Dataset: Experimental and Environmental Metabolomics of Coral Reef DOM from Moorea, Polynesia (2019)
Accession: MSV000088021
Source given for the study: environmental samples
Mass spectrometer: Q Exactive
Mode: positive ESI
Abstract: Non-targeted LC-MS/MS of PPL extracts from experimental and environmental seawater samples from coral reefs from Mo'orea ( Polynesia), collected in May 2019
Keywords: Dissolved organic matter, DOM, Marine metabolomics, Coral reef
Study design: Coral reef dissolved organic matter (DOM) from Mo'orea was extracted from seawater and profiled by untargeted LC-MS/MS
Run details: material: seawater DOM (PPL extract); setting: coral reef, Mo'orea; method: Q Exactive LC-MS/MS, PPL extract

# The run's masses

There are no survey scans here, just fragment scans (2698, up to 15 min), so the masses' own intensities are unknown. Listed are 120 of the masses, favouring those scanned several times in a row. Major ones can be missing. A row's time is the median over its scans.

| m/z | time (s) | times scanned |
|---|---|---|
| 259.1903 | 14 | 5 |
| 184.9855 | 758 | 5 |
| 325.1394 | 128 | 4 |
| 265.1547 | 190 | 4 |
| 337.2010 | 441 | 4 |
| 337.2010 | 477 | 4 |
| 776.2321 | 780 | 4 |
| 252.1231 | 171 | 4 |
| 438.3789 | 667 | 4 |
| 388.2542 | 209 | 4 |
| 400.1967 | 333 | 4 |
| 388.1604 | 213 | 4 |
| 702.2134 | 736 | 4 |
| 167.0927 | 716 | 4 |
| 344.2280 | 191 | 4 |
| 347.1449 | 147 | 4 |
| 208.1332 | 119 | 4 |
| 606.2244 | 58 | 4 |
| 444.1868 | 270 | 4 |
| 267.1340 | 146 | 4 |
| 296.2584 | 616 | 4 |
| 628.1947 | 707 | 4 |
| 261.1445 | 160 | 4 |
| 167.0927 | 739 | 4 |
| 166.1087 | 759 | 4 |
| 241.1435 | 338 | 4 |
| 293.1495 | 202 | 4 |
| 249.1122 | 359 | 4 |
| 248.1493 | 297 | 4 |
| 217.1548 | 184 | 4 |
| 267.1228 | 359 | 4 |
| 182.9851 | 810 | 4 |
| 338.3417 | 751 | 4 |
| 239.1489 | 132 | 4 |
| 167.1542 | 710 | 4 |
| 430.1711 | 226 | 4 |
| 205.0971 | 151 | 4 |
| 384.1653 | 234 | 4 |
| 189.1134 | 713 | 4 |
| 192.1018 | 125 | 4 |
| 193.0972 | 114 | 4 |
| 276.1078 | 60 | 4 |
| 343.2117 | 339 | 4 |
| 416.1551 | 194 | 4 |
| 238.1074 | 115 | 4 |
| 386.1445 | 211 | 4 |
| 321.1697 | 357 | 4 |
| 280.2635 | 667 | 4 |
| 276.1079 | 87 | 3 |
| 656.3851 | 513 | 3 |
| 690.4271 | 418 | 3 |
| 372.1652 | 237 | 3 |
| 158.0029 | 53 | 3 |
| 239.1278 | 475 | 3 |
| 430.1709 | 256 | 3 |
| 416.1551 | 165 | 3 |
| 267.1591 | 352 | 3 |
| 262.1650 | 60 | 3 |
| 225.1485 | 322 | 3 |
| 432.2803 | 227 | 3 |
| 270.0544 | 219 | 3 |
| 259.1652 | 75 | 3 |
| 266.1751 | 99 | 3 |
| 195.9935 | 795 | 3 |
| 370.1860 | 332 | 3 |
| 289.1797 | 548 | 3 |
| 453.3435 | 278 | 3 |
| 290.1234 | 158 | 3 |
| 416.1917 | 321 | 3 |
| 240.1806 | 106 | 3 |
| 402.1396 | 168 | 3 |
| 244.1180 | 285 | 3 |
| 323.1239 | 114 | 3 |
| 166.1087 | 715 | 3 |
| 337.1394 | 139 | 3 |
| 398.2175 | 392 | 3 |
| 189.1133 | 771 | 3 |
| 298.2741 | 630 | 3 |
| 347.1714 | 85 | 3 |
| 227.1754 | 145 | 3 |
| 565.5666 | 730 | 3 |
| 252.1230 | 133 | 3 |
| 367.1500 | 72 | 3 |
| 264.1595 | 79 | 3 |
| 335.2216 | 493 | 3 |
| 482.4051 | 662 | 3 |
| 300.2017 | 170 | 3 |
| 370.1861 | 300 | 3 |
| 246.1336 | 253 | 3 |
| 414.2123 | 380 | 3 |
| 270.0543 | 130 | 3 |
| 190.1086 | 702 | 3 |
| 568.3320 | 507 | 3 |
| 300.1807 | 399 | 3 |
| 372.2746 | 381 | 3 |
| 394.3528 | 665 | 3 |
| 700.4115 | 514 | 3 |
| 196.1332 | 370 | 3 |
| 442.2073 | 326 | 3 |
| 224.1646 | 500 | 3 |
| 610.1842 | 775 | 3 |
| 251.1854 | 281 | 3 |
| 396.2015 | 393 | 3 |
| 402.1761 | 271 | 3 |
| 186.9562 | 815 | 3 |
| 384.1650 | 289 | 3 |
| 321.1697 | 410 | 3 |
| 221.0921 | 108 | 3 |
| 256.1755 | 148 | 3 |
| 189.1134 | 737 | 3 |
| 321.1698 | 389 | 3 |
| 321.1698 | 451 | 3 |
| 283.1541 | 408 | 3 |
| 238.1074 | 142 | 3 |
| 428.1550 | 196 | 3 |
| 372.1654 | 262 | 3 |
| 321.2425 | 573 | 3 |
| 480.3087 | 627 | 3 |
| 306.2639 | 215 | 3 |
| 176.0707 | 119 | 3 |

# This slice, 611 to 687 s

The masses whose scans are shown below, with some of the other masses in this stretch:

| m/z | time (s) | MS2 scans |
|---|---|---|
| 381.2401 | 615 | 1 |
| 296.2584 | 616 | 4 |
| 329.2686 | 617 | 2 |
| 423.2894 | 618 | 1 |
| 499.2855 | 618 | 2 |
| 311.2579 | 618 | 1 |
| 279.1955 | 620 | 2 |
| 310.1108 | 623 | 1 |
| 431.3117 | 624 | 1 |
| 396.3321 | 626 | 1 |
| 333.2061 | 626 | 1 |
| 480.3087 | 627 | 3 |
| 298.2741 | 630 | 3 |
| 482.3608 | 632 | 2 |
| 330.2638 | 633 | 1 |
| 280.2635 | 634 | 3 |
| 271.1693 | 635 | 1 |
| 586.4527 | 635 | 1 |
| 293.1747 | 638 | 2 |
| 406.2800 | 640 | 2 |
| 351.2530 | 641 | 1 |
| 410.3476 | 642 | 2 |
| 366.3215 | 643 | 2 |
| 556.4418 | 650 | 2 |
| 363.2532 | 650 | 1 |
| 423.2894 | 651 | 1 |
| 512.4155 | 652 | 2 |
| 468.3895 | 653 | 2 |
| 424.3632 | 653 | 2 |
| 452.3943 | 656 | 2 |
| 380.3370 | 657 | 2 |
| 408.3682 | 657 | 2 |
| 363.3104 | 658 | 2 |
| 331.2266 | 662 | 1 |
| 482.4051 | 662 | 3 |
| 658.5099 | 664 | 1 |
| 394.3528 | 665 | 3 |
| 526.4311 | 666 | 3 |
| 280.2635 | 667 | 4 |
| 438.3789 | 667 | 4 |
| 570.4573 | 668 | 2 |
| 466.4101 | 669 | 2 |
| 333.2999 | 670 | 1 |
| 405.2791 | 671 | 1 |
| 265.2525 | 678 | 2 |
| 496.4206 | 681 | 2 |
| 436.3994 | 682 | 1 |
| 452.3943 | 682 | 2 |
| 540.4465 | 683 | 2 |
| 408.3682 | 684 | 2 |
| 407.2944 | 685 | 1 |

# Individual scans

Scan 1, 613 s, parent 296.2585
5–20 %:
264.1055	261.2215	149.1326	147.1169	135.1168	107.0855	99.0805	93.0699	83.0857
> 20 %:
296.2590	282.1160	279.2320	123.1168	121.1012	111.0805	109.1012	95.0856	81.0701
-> The ion is C18H34NO2+.
Peak formulas, by exact mass: 81.0701 C6H9+ | 83.0857 C6H11+ | 93.0699 C7H9+ | 95.0856 C7H11+ | 99.0805 C6H11O+ | 107.0855 C8H11+ | 109.1012 C8H13+ | 111.0805 C7H11O+ | 123.1168 C9H15+ | 135.1168 C10H15+ | 147.1169 C11H15+ | 149.1326 C11H17+ | 261.2215 C18H29O+ (H2O + NH3 lost) | 279.2320 C18H31O2+ (NH3 lost) | 296.2590 C18H34NO2+ (precursor)

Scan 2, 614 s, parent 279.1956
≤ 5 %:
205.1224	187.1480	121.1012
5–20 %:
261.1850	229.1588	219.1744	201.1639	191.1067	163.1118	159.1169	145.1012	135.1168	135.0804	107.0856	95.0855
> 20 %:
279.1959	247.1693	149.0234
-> The ion is C17H27O3+.

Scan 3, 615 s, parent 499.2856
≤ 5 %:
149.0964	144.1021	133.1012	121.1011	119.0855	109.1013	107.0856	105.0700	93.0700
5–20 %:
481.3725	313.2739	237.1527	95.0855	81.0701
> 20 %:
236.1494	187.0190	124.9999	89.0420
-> Small ions: 95.0855 C7H11+, 81.0701 C6H9+. No formula scored well. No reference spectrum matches.

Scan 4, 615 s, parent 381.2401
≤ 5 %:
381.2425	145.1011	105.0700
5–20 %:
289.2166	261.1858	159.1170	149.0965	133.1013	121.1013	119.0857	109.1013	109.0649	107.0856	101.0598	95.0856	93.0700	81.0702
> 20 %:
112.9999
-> Ion formula probably C23H34NaO3+.
Peak formulas, by exact mass: 81.0702 C6H9+ | 93.0700 C7H9+ | 95.0856 C7H11+ | 101.0598 C5H9O2+ | 105.0700 C8H9+ | 107.0856 C8H11+ | 109.0649 C7H9O+ | 109.1013 C8H13+ | 119.0857 C9H11+ | 133.1013 C10H13+ | 145.1011 C11H13+ | 149.0965 C10H13O+ | 159.1170 C12H15+ | 261.1858 C17H25O2+ | 289.2166 C19H29O2+ (C4H5NaO lost) | 381.2425 C23H34NaO3+ (precursor)

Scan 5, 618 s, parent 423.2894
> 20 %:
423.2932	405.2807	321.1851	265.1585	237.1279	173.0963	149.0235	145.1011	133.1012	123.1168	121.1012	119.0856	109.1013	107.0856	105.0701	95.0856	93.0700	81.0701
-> Small ions: 145.1011 C11H13+, 133.1012 C10H13+, 123.1168 C9H15+, 119.0856 C9H11+, 109.1013 C8H13+, 107.0856 C8H11+, 105.0701 C8H9+, 95.0856 C7H11+, 93.0700 C7H9+, 81.0701 C6H9+. No formula scored well. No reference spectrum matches.

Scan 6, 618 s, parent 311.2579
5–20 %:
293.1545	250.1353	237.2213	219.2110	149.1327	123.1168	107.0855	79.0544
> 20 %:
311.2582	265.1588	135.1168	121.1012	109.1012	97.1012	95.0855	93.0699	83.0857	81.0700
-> The ion is C19H35O3+.
Peak formulas, by exact mass: 79.0544 C6H7+ | 81.0700 C6H9+ | 83.0857 C6H11+ | 93.0699 C7H9+ | 95.0855 C7H11+ | 97.1012 C7H13+ | 107.0855 C8H11+ | 109.1012 C8H13+ | 123.1168 C9H15+ | 135.1168 C10H15+ | 149.1327 C11H17+ | 219.2110 C16H27+ (C3H8O3 lost) | 237.2213 C16H29O+ (C3H6O2 lost) | 311.2582 C19H35O3+ (precursor)

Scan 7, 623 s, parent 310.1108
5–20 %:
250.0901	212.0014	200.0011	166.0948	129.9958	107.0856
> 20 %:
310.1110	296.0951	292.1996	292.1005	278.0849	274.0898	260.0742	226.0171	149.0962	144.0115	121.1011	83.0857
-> Likely formula C15H19NO4S ([M+H]+, ion C15H20NO4S+).
Peak formulas, by exact mass: 83.0857 C6H11+ | 107.0856 C8H11+ | 129.9958 C4H4NO2S+ | 144.0115 C5H6NO2S+ | 149.0962 C10H13O+ | 200.0011 C7H6NO4S+ | 212.0014 C8H6NO4S+ (C7H14 lost) | 226.0171 C9H8NO4S+ (C6H12 lost) | 250.0901 C13H16NO2S+ (C2H4O2 lost) | 260.0742 C14H14NO2S+ | 274.0898 C15H16NO2S+ (2 H2O lost) | 278.0849 C14H16NO3S+ (CH4O lost) | 292.1005 C15H18NO3S+ (H2O lost) | 296.0951 C14H18NO4S+ (CH2 lost) | 310.1110 C15H20NO4S+ (precursor)

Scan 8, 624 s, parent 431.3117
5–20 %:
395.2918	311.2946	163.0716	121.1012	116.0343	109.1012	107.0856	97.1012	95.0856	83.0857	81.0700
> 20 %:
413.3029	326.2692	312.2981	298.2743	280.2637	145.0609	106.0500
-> Likely formula C22H42N2O6 ([M+H]+, ion C22H43N2O6+). Class: Carboxylic acids and derivatives.
Peak formulas, by exact mass: 81.0700 C6H9+ | 83.0857 C6H11+ | 95.0856 C7H11+ | 97.1012 C7H13+ | 106.0500 C3H8NO3+ | 107.0856 C8H11+ | 109.1012 C8H13+ | 116.0343 C4H6NO3+ | 145.0609 C5H9N2O3+ | 163.0716 C5H11N2O4+ | 280.2637 C18H34NO+ | 298.2743 C18H36NO2+ | 311.2946 C20H39O2+ | 326.2692 C19H36NO3+ | 395.2918 C22H39N2O4+ (2 H2O lost)
Candidates for C22H42N2O6 [M+H]+, with the chance of each: N-3-hydroxy-13-methyl-hexadecanoyl glycyl-serine, CC(C)CCCCCCCCCCCC(O)CC(=O)NCC(=O)NC(CO)C(=O)O: 0.12 | CCCCCCCCCCCCCCC(O)CC(=O)NCC(=O)NC(CO)C(=O)O (in silico): 0.05 | other: 0.83

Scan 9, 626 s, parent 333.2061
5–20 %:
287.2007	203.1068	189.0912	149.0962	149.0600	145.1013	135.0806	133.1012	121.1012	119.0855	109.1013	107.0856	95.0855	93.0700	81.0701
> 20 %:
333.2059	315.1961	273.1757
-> Likely formula C20H28O4 ([M+H]+, ion C20H29O4+).
Peak formulas, by exact mass: 81.0701 C6H9+ | 93.0700 C7H9+ | 95.0855 C7H11+ | 107.0856 C8H11+ | 109.1013 C8H13+ | 119.0855 C9H11+ | 133.1012 C10H13+ | 135.0806 C9H11O+ | 145.1013 C11H13+ | 149.0600 C9H9O2+ | 149.0962 C10H13O+ | 189.0912 C12H13O2+ | 203.1068 C13H15O2+ | 287.2007 C19H27O2+ (CH2O2 lost) | 315.1961 C20H27O3+ (H2O lost) | 333.2059 C20H29O4+ (precursor)

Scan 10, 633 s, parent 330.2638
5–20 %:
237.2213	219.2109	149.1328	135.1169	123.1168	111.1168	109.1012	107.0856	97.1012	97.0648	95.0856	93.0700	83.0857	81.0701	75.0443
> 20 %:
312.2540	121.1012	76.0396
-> 3-hydroxyhexadecanoyl glycine, C18H35NO4, [M+H]+, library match (level 2). SMILES CCCCCCCCCCCCCC(O)CC(=O)NCC(=O)O The spectrum does not place double bonds or branches.
Peak formulas, by exact mass: 76.0396 C2H6NO2+ | 81.0701 C6H9+ | 83.0857 C6H11+ | 93.0700 C7H9+ | 95.0856 C7H11+ | 97.0648 C6H9O+ | 97.1012 C7H13+ | 107.0856 C8H11+ | 109.1012 C8H13+ | 111.1168 C8H15+ | 123.1168 C9H15+ | 135.1169 C10H15+ | 149.1328 C11H17+ | 219.2109 C16H27+ | 237.2213 C16H29O+ (C2H7NO3 lost) | 312.2540 C18H34NO3+ (H2O lost)

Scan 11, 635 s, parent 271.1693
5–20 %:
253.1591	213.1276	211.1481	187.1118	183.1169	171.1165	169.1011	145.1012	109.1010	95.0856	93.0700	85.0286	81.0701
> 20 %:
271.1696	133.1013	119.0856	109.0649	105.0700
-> The ion is C18H23O2+.
Peak formulas, by exact mass: 81.0701 C6H9+ | 85.0286 C4H5O2+ | 93.0700 C7H9+ | 95.0856 C7H11+ | 105.0700 C8H9+ | 109.0649 C7H9O+ | 109.1010 C8H13+ | 119.0856 C9H11+ | 133.1013 C10H13+ | 145.1012 C11H13+ | 169.1011 C13H13+ | 171.1165 C13H15+ | 183.1169 C14H15+ (C4H8O2 lost) | 187.1118 C13H15O+ (C5H8O lost) | 211.1481 C16H19+ (C2H4O2 lost) | 213.1276 C15H17O+ (C3H6O lost) | 253.1591 C18H21O+ (H2O lost) | 271.1696 C18H23O2+ (precursor)

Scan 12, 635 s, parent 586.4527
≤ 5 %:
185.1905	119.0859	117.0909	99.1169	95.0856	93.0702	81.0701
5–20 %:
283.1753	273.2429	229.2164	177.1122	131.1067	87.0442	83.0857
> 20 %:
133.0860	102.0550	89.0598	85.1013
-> The ion is C29H64NO10+.
Peak formulas, by exact mass: 83.0857 C6H11+ | 85.1013 C6H13+ | 87.0442 C4H7O2+ | 89.0598 C4H9O2+ | 131.1067 C7H15O2+ | 133.0860 C6H13O3+ | 177.1122 C8H17O4+ | 229.2164 C14H29O2+ | 273.2429 C16H33O3+ | 283.1753 C12H27O7+

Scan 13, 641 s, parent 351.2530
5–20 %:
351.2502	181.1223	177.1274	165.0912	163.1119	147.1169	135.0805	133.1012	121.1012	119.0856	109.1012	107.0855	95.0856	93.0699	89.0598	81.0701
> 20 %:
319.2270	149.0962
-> Likely formula C21H34O4 ([M+H]+, ion C21H35O4+).
Peak formulas, by exact mass: 81.0701 C6H9+ | 93.0699 C7H9+ | 95.0856 C7H11+ | 107.0855 C8H11+ | 109.1012 C8H13+ | 119.0856 C9H11+ | 133.1012 C10H13+ | 135.0805 C9H11O+ | 147.1169 C11H15+ | 149.0962 C10H13O+ | 163.1119 C11H15O+ | 165.0912 C10H13O2+ | 177.1274 C12H17O+ | 181.1223 C11H17O2+ | 319.2270 C20H31O3+ (CH4O lost) | 351.2502 C21H35O4+ (precursor)

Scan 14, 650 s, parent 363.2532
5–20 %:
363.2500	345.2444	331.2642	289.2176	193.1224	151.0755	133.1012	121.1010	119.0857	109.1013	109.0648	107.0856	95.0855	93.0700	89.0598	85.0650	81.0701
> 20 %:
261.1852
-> The ion is C22H35O4+.
Peak formulas, by exact mass: 81.0701 C6H9+ | 85.0650 C5H9O+ | 93.0700 C7H9+ | 95.0855 C7H11+ | 107.0856 C8H11+ | 109.0648 C7H9O+ | 109.1013 C8H13+ | 119.0857 C9H11+ | 133.1012 C10H13+ | 151.0755 C9H11O2+ | 193.1224 C12H17O2+ | 261.1852 C17H25O2+ | 363.2500 C22H35O4+ (precursor)

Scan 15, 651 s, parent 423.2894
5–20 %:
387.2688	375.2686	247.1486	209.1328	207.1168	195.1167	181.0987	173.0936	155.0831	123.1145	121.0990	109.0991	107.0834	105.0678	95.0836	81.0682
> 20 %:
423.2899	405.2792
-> The ion is C28H39O3+.
Peak formulas, by exact mass: 195.1167 C15H15+ | 207.1168 C16H15+ | 209.1328 C16H17+ | 247.1486 C19H19+ | 375.2686 C27H35O+ (CH4O2 lost) | 387.2688 C28H35O+ (2 H2O lost) | 405.2792 C28H37O2+ (H2O lost) | 423.2899 C28H39O3+ (precursor)

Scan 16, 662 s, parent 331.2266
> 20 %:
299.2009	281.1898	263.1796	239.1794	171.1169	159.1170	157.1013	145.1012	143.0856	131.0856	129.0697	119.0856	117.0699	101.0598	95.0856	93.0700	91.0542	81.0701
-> The ion is C21H31O3+.
Peak formulas, by exact mass: 81.0701 C6H9+ | 91.0542 C7H7+ | 93.0700 C7H9+ | 95.0856 C7H11+ | 101.0598 C5H9O2+ | 117.0699 C9H9+ | 119.0856 C9H11+ | 129.0697 C10H9+ | 131.0856 C10H11+ | 143.0856 C11H11+ | 145.1012 C11H13+ | 157.1013 C12H13+ | 159.1170 C12H15+ | 171.1169 C13H15+ | 239.1794 C18H23+ (C3H8O3 lost) | 263.1796 C20H23+ | 281.1898 C20H25O+ | 299.2009 C20H27O2+ (CH4O lost)

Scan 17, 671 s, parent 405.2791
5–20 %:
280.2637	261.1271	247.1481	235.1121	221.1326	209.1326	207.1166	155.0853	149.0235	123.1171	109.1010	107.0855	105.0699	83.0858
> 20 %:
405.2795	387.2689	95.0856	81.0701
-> The ion is C28H37O2+.
Peak formulas, by exact mass: 81.0701 C6H9+ | 83.0858 C6H11+ | 95.0856 C7H11+ | 105.0699 C8H9+ | 107.0855 C8H11+ | 109.1010 C8H13+ | 123.1171 C9H15+ | 155.0853 C12H11+ | 207.1166 C16H15+ | 209.1326 C16H17+ | 221.1326 C17H17+ | 235.1121 C17H15O+ | 247.1481 C19H19+ | 261.1271 C19H17O+ | 387.2689 C28H35O+ (H2O lost) | 405.2795 C28H37O2+ (precursor)

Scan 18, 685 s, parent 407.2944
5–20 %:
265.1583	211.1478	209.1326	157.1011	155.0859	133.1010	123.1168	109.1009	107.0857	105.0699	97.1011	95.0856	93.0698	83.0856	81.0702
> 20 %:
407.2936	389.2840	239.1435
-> Ion formula probably C28H39O2+.
Peak formulas, by exact mass: 81.0702 C6H9+ | 83.0856 C6H11+ | 93.0698 C7H9+ | 95.0856 C7H11+ | 97.1011 C7H13+ | 105.0699 C8H9+ | 107.0857 C8H11+ | 109.1009 C8H13+ | 123.1168 C9H15+ | 133.1010 C10H13+ | 155.0859 C12H11+ | 157.1011 C12H13+ | 209.1326 C16H17+ | 211.1478 C16H19+ | 239.1435 C17H19O+ | 265.1583 C19H21O+ | 389.2840 C28H37O+ (H2O lost) | 407.2936 C28H39O2+ (precursor)

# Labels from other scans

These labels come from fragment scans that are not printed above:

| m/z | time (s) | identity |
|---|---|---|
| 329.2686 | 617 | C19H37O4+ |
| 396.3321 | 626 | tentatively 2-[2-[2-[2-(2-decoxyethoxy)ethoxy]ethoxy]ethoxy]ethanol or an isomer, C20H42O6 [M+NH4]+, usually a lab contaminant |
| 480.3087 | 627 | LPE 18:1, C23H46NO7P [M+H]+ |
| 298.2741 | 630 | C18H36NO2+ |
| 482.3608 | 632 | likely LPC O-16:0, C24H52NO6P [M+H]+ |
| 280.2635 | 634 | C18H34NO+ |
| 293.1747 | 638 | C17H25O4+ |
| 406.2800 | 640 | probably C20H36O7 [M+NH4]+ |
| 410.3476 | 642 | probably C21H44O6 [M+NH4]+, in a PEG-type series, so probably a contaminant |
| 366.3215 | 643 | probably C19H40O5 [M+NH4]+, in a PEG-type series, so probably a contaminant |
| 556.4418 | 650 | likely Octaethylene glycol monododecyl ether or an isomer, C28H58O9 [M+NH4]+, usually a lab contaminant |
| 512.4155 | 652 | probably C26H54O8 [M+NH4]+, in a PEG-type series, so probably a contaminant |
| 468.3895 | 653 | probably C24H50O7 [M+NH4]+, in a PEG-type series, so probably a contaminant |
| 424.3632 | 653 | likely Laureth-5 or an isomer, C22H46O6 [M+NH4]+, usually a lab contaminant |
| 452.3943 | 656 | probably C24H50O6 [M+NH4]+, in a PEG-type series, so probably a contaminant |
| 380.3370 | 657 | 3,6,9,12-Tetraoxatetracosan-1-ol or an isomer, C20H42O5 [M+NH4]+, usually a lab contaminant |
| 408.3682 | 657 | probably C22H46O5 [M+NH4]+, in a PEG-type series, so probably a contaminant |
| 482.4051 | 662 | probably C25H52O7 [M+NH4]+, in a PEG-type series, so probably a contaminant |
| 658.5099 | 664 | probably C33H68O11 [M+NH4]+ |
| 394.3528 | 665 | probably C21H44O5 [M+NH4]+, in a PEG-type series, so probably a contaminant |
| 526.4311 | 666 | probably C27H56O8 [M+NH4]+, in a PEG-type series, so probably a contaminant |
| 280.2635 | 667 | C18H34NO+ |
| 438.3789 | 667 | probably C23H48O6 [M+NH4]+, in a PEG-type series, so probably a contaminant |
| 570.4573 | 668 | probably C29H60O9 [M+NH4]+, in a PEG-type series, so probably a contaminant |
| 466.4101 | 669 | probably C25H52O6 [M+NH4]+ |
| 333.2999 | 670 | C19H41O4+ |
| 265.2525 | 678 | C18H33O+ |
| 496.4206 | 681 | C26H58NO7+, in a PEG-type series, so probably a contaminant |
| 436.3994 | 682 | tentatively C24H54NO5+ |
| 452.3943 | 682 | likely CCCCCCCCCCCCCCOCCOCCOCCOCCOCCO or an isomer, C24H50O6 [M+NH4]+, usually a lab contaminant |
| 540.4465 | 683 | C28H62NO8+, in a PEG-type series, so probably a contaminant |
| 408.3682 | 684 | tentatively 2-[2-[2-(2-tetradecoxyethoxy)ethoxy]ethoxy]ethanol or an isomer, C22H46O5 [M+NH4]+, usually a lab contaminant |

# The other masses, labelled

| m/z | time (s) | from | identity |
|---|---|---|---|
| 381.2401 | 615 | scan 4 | tentatively C23H34NaO3+ |
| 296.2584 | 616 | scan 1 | C18H34NO2+ |
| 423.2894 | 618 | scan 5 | not assigned |
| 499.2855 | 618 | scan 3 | not assigned |
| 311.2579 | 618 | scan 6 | C19H35O3+ |
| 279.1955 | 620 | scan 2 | probably C17H27O3+ |
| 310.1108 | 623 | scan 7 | probably C15H19NO4S [M+H]+ |
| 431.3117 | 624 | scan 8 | probably C22H42N2O6 [M+H]+ |
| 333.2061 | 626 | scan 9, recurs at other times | probably C20H28O4 [M+H]+ (perhaps background, or a peak's tail) |
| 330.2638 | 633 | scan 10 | putatively 3-hydroxyhexadecanoyl glycine or an isomer, C18H35NO4 [M+H]+ |
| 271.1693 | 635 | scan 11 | C18H23O2+ |
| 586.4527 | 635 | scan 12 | C29H64NO10+, in a PEG-type series, so probably a contaminant |
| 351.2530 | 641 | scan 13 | probably C21H34O4 [M+H]+ |
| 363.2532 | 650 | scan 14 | C22H35O4+ |
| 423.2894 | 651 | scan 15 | C28H39O3+ |
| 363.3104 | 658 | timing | probably [M+H]+ of the molecule that gives 380.3370 (3,6,9,12-Tetraoxatetracosan-1-ol or an isomer), usually a lab contaminant |
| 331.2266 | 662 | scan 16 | C21H31O3+ |
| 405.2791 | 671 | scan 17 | C28H37O2+ |
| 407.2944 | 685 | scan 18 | tentatively C28H39O2+ |

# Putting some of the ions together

- At 657 s, 2 masses probably come from one molecule, 3,6,9,12-Tetraoxatetracosan-1-ol or an isomer (C20H42O5), usually a lab contaminant: 380.3370 [M+NH4]+ and 363.3104 [M+H]+.